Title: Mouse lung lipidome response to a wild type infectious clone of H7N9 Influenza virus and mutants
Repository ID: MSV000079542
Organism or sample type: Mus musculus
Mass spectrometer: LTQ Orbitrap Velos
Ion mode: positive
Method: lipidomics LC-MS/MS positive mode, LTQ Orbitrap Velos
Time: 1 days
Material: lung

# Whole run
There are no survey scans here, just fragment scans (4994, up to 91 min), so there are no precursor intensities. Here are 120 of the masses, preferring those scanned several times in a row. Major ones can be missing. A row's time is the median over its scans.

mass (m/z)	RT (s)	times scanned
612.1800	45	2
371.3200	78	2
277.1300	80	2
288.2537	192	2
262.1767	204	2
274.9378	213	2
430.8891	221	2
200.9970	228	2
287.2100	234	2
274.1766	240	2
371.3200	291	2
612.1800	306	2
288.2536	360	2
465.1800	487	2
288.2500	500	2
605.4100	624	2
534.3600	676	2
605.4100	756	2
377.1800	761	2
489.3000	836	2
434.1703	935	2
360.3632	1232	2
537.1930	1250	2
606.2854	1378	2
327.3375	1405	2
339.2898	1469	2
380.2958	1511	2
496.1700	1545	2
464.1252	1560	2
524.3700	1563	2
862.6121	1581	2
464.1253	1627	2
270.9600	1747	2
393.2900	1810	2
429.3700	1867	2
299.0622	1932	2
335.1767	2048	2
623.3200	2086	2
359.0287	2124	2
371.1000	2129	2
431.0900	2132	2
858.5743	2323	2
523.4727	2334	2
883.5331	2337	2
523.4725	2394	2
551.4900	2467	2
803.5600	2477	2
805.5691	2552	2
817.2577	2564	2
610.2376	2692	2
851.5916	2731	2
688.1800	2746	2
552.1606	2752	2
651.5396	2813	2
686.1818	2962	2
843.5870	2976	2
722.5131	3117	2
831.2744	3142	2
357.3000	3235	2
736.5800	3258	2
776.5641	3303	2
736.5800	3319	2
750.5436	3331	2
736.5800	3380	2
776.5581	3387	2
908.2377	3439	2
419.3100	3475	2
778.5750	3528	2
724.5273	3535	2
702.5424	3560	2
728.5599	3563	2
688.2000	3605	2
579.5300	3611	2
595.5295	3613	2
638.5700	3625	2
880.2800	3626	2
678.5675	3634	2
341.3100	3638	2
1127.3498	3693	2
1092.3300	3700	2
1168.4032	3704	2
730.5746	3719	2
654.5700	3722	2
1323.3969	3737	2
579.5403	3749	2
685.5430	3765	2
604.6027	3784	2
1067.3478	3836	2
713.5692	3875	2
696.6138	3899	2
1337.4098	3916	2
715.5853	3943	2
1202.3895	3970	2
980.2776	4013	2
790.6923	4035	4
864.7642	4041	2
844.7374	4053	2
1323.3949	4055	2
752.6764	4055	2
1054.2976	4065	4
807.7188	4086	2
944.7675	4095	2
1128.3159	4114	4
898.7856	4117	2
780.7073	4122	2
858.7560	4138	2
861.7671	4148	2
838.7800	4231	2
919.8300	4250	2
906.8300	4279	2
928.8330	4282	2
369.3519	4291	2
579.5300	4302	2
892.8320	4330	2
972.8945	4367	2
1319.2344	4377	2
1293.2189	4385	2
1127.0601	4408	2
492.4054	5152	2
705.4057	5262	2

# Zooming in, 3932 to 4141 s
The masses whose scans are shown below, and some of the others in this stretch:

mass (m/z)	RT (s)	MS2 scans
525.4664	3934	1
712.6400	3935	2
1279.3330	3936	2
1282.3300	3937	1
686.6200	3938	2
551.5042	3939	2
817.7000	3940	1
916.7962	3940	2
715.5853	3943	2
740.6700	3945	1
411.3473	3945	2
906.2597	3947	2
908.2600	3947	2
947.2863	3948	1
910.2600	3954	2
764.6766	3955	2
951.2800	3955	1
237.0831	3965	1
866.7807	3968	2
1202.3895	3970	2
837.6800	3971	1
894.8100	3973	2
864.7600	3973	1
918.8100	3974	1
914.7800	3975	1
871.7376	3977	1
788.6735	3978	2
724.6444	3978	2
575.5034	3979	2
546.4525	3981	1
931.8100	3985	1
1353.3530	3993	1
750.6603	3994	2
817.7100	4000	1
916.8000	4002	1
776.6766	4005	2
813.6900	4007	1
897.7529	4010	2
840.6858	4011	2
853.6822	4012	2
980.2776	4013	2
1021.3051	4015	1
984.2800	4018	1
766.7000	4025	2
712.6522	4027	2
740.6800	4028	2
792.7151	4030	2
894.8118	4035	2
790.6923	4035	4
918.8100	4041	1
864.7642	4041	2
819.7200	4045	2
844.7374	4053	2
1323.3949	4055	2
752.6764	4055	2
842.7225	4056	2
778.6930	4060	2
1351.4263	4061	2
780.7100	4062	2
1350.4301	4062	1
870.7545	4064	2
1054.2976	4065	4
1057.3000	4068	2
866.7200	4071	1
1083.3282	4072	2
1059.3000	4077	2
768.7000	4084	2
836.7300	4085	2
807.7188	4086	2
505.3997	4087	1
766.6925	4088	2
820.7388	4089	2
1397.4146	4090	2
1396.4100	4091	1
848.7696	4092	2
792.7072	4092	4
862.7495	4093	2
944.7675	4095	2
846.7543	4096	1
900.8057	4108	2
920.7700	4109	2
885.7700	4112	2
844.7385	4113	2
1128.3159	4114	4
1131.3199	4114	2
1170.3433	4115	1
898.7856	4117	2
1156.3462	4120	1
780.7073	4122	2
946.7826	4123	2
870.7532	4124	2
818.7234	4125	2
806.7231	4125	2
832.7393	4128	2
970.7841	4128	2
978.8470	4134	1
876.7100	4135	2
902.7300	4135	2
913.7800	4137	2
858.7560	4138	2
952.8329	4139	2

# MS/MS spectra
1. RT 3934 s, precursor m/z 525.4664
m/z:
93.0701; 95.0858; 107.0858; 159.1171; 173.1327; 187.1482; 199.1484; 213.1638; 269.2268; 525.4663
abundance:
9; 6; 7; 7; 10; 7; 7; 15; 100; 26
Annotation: The ion is C36H61O2+.
Peak formulas, by exact mass: 93.0701: C7H9+; 95.0858: C7H11+; 107.0858: C8H11+; 159.1171: C12H15+; 173.1327: C13H17+; 187.1482: C14H19+; 199.1484: C15H19+; 213.1638: C16H21+; 269.2268: C20H29+; 525.4663: C36H61O2+ (precursor)

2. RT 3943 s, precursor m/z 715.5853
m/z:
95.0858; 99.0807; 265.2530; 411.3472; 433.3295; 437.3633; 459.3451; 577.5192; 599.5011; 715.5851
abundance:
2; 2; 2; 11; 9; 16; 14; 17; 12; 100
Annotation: Ion C43H80NaO6+, likely [M+Na]+ of C43H80O6; structure open. Class: Glycerolipids.
Peak formulas, by exact mass: 95.0858: C7H11+; 99.0807: C6H11O+; 265.2530: C18H33O+; 411.3472: C25H47O4+; 433.3295: C25H46NaO4+; 437.3633: C27H49O4+; 459.3451: C27H48NaO4+; 599.5011: C37H68NaO4+; 715.5851: C43H80NaO6+ (precursor)

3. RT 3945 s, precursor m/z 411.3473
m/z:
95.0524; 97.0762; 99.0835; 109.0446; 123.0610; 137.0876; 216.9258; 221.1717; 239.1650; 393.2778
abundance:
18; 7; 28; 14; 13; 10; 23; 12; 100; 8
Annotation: The ion is C25H47O4+. A better scan would help confirm this.

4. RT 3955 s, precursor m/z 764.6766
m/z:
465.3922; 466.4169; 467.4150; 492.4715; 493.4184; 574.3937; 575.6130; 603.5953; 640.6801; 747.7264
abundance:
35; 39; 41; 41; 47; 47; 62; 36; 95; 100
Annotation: Best ion formula, uncertain: C47H90NO6+.

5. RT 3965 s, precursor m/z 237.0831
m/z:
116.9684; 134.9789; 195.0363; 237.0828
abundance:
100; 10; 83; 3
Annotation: Likely inorganic or metal-containing ion.

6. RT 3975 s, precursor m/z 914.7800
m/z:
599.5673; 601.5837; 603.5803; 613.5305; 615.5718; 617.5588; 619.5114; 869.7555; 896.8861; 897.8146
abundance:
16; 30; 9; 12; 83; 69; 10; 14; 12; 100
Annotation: Best ion formula, uncertain: C55H105NNaO7+. Another ion of the same compound would help confirm this.
Peak formulas, by exact mass: 599.5673: C40H73NO2+•; 869.7555: C54H102NaO6+

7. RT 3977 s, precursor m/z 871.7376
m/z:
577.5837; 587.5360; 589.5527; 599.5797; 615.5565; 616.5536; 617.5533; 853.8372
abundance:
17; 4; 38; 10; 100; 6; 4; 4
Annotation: Ion C53H100NaO7+, likely [M+Na]+ of C53H100O7; structure open. A better scan would help confirm this.
Peak formulas, by exact mass: 587.5360: C37H72NaO3+; 589.5527: C37H74NaO3+; 599.5797: C41H75O2+; 615.5565: C37H75O6+

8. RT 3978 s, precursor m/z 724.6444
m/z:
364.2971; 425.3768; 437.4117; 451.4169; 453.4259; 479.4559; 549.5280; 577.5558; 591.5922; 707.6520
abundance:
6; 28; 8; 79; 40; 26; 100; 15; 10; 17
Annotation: The ion is C44H86NO6+. A better scan would help confirm this.

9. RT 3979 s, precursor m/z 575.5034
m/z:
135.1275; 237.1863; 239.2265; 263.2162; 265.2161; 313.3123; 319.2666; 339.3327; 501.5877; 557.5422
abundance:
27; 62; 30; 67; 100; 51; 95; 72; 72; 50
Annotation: Best ion formula, uncertain: C37H67O4+.

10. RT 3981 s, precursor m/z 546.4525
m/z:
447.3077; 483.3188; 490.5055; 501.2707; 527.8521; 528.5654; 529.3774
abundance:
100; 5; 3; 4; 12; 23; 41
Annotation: Best ion formula, uncertain: C34H60NO4+. A better scan would help confirm this. Much of the strong signal is not assigned to this ion.

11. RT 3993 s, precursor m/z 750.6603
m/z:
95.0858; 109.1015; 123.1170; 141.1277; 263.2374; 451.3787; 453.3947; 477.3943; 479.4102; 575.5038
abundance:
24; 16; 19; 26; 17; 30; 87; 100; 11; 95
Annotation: triacylglycerol; TG 43:2; C46H84O6; [M+NH4]+.
Peak formulas, by exact mass: 95.0858: C7H11+; 109.1015: C8H13+; 123.1170: C9H15+; 141.1277: C9H17O+; 263.2374: C18H31O+; 451.3787: C28H51O4+; 453.3947: C28H53O4+; 477.3943: C30H53O4+; 479.4102: C30H55O4+; 575.5038: C37H67O4+

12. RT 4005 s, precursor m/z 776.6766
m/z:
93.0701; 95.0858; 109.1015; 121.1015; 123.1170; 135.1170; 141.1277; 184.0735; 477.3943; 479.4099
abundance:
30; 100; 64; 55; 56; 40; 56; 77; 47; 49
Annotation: Lipid: TG 45:3 (C48H86O6, [M+NH4]+).
Peak formulas, by exact mass: 93.0701: C7H9+; 95.0858: C7H11+; 109.1015: C8H13+; 121.1015: C9H13+; 123.1170: C9H15+; 135.1170: C10H15+; 141.1277: C9H17O+; 477.3943: C30H53O4+; 479.4099: C30H55O4+

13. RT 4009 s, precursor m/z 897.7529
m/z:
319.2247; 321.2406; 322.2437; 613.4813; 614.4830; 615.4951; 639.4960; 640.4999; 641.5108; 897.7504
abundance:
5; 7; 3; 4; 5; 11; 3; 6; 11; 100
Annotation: Best ion formula, uncertain: C55H102NaO7+.
Peak formulas, by exact mass: 319.2247: C18H32NaO3+; 321.2406: C18H34NaO3+; 613.4813: C37H66NaO5+; 615.4951: C37H68NaO5+; 639.4960: C39H68NaO5+; 641.5108: C39H70NaO5+; 897.7504: C55H102NaO7+ (precursor)

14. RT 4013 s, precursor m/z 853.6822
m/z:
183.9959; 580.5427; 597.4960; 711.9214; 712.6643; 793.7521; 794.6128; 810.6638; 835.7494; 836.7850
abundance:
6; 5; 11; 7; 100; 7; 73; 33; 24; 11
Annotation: Precursor loses C3H9N to 794.6128, C2H8NO4P to 712.6643.

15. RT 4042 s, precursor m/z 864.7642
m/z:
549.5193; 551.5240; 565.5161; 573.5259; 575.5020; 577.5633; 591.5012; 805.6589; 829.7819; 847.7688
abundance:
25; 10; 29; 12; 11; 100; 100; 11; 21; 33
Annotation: Best ion formula, uncertain: C53H102NO7+. A better scan would help confirm this.

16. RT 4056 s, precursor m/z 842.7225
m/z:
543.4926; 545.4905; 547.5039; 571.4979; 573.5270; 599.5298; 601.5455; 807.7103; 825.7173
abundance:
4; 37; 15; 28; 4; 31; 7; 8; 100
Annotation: Best ion formula, uncertain: C53H96NO6+.

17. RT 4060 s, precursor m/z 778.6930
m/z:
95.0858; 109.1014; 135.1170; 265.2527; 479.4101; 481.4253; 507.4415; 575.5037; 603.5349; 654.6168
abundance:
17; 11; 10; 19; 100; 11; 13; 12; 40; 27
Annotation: [M+NH4]+ of TG 45:2, C48H88O6 (rule-based lipid annotation). Sum composition; the individual chains are not resolved.
Peak formulas, by exact mass: 95.0858: C7H11+; 109.1014: C8H13+; 135.1170: C10H15+; 265.2527: C18H33O+; 479.4101: C30H55O4+; 481.4253: C30H57O4+; 507.4415: C32H59O4+; 575.5037: C37H67O4+; 603.5349: C39H71O4+

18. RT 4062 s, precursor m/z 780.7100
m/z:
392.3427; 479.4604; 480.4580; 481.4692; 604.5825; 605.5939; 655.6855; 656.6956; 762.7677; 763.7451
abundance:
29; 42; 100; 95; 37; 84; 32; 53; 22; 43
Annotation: The ion is C48H94NO6+. A better scan would help confirm this.

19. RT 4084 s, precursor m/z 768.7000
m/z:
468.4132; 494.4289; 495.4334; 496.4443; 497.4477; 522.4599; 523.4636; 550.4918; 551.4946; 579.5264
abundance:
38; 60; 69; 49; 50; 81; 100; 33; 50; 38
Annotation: The ion is C47H92NO6+. What was isolated is the M+2 isotope of that ion.

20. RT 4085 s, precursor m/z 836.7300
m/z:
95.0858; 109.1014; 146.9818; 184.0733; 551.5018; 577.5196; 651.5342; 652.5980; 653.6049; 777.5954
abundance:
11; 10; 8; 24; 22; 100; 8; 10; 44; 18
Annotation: Best ion formula, uncertain: C51H98NO7+.
Peak formulas, by exact mass: 95.0858: C7H11+; 109.1014: C8H13+; 577.5196: C37H69O4+

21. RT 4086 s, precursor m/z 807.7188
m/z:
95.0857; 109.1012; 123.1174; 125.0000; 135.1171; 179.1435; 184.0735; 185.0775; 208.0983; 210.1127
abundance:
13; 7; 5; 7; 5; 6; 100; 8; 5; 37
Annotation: Fragments with one fitting formula: 135.1171 C10H15+, 123.1174 C9H15+, 109.1012 C8H13+, 95.0857 C7H11+.

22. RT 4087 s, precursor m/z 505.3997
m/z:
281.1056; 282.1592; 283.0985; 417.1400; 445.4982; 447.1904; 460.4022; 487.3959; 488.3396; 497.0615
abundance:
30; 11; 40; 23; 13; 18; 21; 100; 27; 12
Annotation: Best ion formula, uncertain: C30H53N2O4+.

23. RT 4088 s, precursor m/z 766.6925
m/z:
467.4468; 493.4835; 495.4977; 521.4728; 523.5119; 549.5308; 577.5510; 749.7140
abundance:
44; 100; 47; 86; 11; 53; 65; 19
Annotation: Best ion formula, uncertain: C47H92NO6+.

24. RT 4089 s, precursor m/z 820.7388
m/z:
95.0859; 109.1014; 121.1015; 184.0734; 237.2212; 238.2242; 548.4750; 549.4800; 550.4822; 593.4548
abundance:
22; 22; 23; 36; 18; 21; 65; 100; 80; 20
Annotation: Fragments with one fitting formula: 121.1015 C9H13+, 109.1014 C8H13+, 95.0859 C7H11+.

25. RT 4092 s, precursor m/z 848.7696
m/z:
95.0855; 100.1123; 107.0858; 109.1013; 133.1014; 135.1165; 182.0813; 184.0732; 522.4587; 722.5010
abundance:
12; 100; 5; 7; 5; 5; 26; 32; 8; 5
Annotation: Fragments with one fitting formula: 133.1014 C10H13+, 109.1013 C8H13+, 107.0858 C8H11+, 100.1123 C6H14N+, 95.0855 C7H11+.

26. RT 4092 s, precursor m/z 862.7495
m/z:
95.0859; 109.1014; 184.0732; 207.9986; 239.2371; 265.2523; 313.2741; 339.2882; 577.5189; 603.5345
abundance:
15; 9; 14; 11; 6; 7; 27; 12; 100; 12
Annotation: Best ion formula, uncertain: C53H100NO7+.
Peak formulas, by exact mass: 95.0859: C7H11+; 109.1014: C8H13+; 239.2371: C16H31O+; 265.2523: C18H33O+; 313.2741: C19H37O3+; 577.5189: C37H69O4+; 603.5345: C39H71O4+

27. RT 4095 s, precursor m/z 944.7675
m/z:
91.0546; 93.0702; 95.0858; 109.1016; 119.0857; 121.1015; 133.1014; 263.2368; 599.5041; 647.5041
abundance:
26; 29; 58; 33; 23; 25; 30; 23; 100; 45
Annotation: The ion is C61H102NO6+. Class: Glycerolipids.
Peak formulas, by exact mass: 91.0546: C7H7+; 93.0702: C7H9+; 95.0858: C7H11+; 109.1016: C8H13+; 119.0857: C9H11+; 121.1015: C9H13+; 133.1014: C10H13+; 263.2368: C18H31O+; 599.5041: C39H67O4+; 647.5041: C43H67O4+

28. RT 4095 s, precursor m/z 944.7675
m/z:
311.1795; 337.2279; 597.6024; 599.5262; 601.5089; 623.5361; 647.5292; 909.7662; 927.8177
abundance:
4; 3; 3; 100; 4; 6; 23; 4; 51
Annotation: Best ion formula, uncertain: C61H102NO6+.
Peak formulas, by exact mass: 599.5262: C36H71O6+; 647.5292: C43H69NO3+•

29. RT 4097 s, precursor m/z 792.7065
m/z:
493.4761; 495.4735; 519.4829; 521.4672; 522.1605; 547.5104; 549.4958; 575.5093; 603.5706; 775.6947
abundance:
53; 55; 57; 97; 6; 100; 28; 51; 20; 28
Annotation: Ion C49H94NO6+, likely [M+NH4]+ of C49H90O6; structure open.

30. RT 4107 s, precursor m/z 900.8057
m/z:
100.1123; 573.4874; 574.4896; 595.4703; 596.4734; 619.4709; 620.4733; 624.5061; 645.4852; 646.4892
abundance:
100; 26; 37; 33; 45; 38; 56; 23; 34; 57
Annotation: Best ion formula, uncertain: C57H106NO6+.

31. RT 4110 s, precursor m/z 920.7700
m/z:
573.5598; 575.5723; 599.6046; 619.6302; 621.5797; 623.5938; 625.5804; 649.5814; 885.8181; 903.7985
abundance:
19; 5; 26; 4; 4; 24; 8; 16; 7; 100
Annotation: The ion is C59H102NO6+. A better scan would help confirm this. Much of the strong signal is not assigned to this ion.

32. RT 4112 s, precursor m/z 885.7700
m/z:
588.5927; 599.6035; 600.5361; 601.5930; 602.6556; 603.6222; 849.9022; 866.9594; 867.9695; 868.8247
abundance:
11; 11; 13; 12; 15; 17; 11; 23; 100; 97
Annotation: Best ion formula, uncertain: C56H102NO6+. What was isolated is the M+1 isotope of that ion.

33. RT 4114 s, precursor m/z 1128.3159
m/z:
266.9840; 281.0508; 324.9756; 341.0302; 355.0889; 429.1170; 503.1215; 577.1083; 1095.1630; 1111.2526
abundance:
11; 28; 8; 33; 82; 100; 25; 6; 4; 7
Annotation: Likely siloxane background ion. A better scan would help confirm this.

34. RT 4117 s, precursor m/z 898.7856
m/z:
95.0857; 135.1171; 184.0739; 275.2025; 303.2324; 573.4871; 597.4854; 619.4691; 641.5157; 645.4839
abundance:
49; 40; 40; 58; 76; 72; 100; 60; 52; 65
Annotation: Fragments with one fitting formula: 135.1171 C10H15+, 95.0857 C7H11+.

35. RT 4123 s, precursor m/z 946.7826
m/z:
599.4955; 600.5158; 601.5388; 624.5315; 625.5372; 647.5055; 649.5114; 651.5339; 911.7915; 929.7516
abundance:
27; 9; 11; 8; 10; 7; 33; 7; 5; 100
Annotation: Best ion formula, uncertain: C61H104NO6+.

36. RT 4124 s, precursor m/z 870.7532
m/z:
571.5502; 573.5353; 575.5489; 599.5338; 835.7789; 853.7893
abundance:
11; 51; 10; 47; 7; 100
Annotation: Best ion formula, uncertain: C55H100NO6+. A better scan would help confirm this. Much of the strong signal is not assigned to this ion.

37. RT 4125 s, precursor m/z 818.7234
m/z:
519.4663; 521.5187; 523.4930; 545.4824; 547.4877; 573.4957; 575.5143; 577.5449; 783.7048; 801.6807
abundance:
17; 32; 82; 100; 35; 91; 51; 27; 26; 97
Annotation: Best ion formula, uncertain: C51H96NO6+.
Peak formulas, by exact mass: 519.4663: C33H61NO3+•; 545.4824: C35H63NO3+•

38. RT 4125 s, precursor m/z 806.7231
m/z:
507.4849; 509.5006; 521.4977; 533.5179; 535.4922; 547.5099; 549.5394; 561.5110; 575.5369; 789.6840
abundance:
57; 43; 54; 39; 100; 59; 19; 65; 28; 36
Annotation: Best ion formula, uncertain: C50H96NO6+.

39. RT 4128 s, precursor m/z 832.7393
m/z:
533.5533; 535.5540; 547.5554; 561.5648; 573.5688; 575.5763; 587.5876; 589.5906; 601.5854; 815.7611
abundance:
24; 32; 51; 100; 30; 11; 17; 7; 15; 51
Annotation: Best ion formula, uncertain: C52H98NO6+. A better scan would help confirm this.

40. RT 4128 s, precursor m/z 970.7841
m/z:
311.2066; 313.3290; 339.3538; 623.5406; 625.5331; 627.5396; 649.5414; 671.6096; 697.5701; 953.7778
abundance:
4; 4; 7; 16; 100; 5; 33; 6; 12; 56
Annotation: Best ion formula, uncertain: C63H104NO6+.
Peak formulas, by exact mass: 623.5406: C42H71O3+; 625.5331: C45H69O+; 649.5414: C40H73O6+

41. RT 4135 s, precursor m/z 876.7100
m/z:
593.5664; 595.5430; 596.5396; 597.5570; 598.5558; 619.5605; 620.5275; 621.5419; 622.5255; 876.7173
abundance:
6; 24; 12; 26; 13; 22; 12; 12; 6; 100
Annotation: Best ion formula, uncertain: C55H96NaO6+.

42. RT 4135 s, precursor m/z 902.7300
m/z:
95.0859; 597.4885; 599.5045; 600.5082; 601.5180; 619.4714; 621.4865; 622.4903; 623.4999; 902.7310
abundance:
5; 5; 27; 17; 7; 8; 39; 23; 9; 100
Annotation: Best ion formula, uncertain: C57H98NaO6+.

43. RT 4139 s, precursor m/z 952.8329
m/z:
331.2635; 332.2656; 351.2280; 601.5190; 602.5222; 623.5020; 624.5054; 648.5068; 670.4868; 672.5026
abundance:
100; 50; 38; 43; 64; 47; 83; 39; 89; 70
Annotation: Best ion formula, uncertain: C61H110NO6+. A better scan would help confirm this.

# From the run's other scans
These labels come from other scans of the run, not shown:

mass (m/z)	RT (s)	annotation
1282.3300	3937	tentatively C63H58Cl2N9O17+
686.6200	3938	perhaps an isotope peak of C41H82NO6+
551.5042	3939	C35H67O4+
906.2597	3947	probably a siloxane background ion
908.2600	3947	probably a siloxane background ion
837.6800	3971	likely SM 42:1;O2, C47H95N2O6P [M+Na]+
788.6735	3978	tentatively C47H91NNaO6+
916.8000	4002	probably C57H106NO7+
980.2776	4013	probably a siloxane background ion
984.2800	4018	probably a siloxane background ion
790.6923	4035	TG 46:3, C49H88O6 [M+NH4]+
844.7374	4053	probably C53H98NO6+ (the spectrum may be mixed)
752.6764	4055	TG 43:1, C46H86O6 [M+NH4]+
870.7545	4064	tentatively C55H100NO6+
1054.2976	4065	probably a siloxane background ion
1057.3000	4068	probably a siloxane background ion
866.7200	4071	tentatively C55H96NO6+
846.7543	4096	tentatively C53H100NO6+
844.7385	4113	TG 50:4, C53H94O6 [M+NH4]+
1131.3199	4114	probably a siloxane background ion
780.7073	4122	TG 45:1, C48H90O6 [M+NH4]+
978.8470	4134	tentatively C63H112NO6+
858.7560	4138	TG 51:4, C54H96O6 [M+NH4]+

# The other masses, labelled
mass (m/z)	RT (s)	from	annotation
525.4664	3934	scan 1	C36H61O2+
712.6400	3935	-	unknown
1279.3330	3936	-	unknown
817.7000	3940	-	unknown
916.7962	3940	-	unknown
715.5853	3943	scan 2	probably C43H80O6 [M+Na]+
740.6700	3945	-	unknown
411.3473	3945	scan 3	probably C25H47O4+
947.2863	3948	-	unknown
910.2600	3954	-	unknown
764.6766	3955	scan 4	tentatively C47H90NO6+
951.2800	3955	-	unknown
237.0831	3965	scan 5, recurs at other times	probably an inorganic or metal-containing ion (perhaps background, or a peak's tail)
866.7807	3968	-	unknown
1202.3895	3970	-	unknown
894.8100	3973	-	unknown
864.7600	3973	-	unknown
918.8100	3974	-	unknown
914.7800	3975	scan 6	tentatively C55H105NNaO7+
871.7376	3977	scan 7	probably C53H100O7 [M+Na]+
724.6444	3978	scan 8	probably C44H86NO6+
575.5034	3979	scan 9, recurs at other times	tentatively C37H67O4+ (perhaps background, or a peak's tail)
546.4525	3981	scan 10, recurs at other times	tentatively C34H60NO4+ (the spectrum may be mixed) (perhaps background, or a peak's tail)
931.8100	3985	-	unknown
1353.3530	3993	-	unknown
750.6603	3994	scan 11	TG 43:2, C46H84O6 [M+NH4]+
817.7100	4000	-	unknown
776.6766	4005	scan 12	TG 45:3, C48H86O6 [M+NH4]+
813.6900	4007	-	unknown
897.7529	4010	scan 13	tentatively C55H102NaO7+
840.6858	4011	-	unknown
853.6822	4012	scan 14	unknown
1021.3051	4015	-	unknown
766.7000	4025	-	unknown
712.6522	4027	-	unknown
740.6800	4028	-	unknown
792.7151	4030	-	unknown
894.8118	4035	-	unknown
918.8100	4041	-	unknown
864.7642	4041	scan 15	tentatively C53H102NO7+
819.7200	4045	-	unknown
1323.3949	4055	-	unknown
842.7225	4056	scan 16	tentatively C53H96NO6+
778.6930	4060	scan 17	TG 45:2, C48H88O6 [M+NH4]+
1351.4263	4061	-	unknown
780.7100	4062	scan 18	probably C48H94NO6+
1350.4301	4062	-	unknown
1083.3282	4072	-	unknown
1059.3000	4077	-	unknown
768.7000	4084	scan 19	perhaps an isotope peak of C47H92NO6+
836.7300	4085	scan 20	tentatively C51H98NO7+
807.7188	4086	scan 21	unknown
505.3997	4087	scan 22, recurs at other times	tentatively C30H53N2O4+ (perhaps background, or a peak's tail)
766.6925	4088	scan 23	tentatively C47H92NO6+
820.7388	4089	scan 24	unknown
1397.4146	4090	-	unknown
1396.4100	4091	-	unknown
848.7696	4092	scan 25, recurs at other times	unknown (perhaps background, or a peak's tail)
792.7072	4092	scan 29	probably C49H90O6 [M+NH4]+
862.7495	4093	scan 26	tentatively C53H100NO7+
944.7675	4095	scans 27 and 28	C61H102NO6+
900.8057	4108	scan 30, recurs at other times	tentatively C57H106NO6+ (perhaps background, or a peak's tail)
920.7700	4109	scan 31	probably C59H102NO6+ (the spectrum may be mixed)
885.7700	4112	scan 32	perhaps an isotope peak of C56H102NO6+
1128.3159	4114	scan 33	probably a siloxane background ion
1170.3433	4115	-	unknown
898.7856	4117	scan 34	unknown
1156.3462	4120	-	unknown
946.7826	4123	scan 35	tentatively C61H104NO6+
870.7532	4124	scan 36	tentatively C55H100NO6+ (the spectrum may be mixed)
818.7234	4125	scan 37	tentatively C51H96NO6+
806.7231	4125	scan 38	tentatively C50H96NO6+
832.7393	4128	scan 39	tentatively C52H98NO6+
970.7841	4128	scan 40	tentatively C63H104NO6+
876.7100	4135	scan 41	perhaps an isotope peak of C55H96NaO6+
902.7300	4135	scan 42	perhaps an isotope peak of C57H98NaO6+
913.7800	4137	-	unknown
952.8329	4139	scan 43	tentatively C61H110NO6+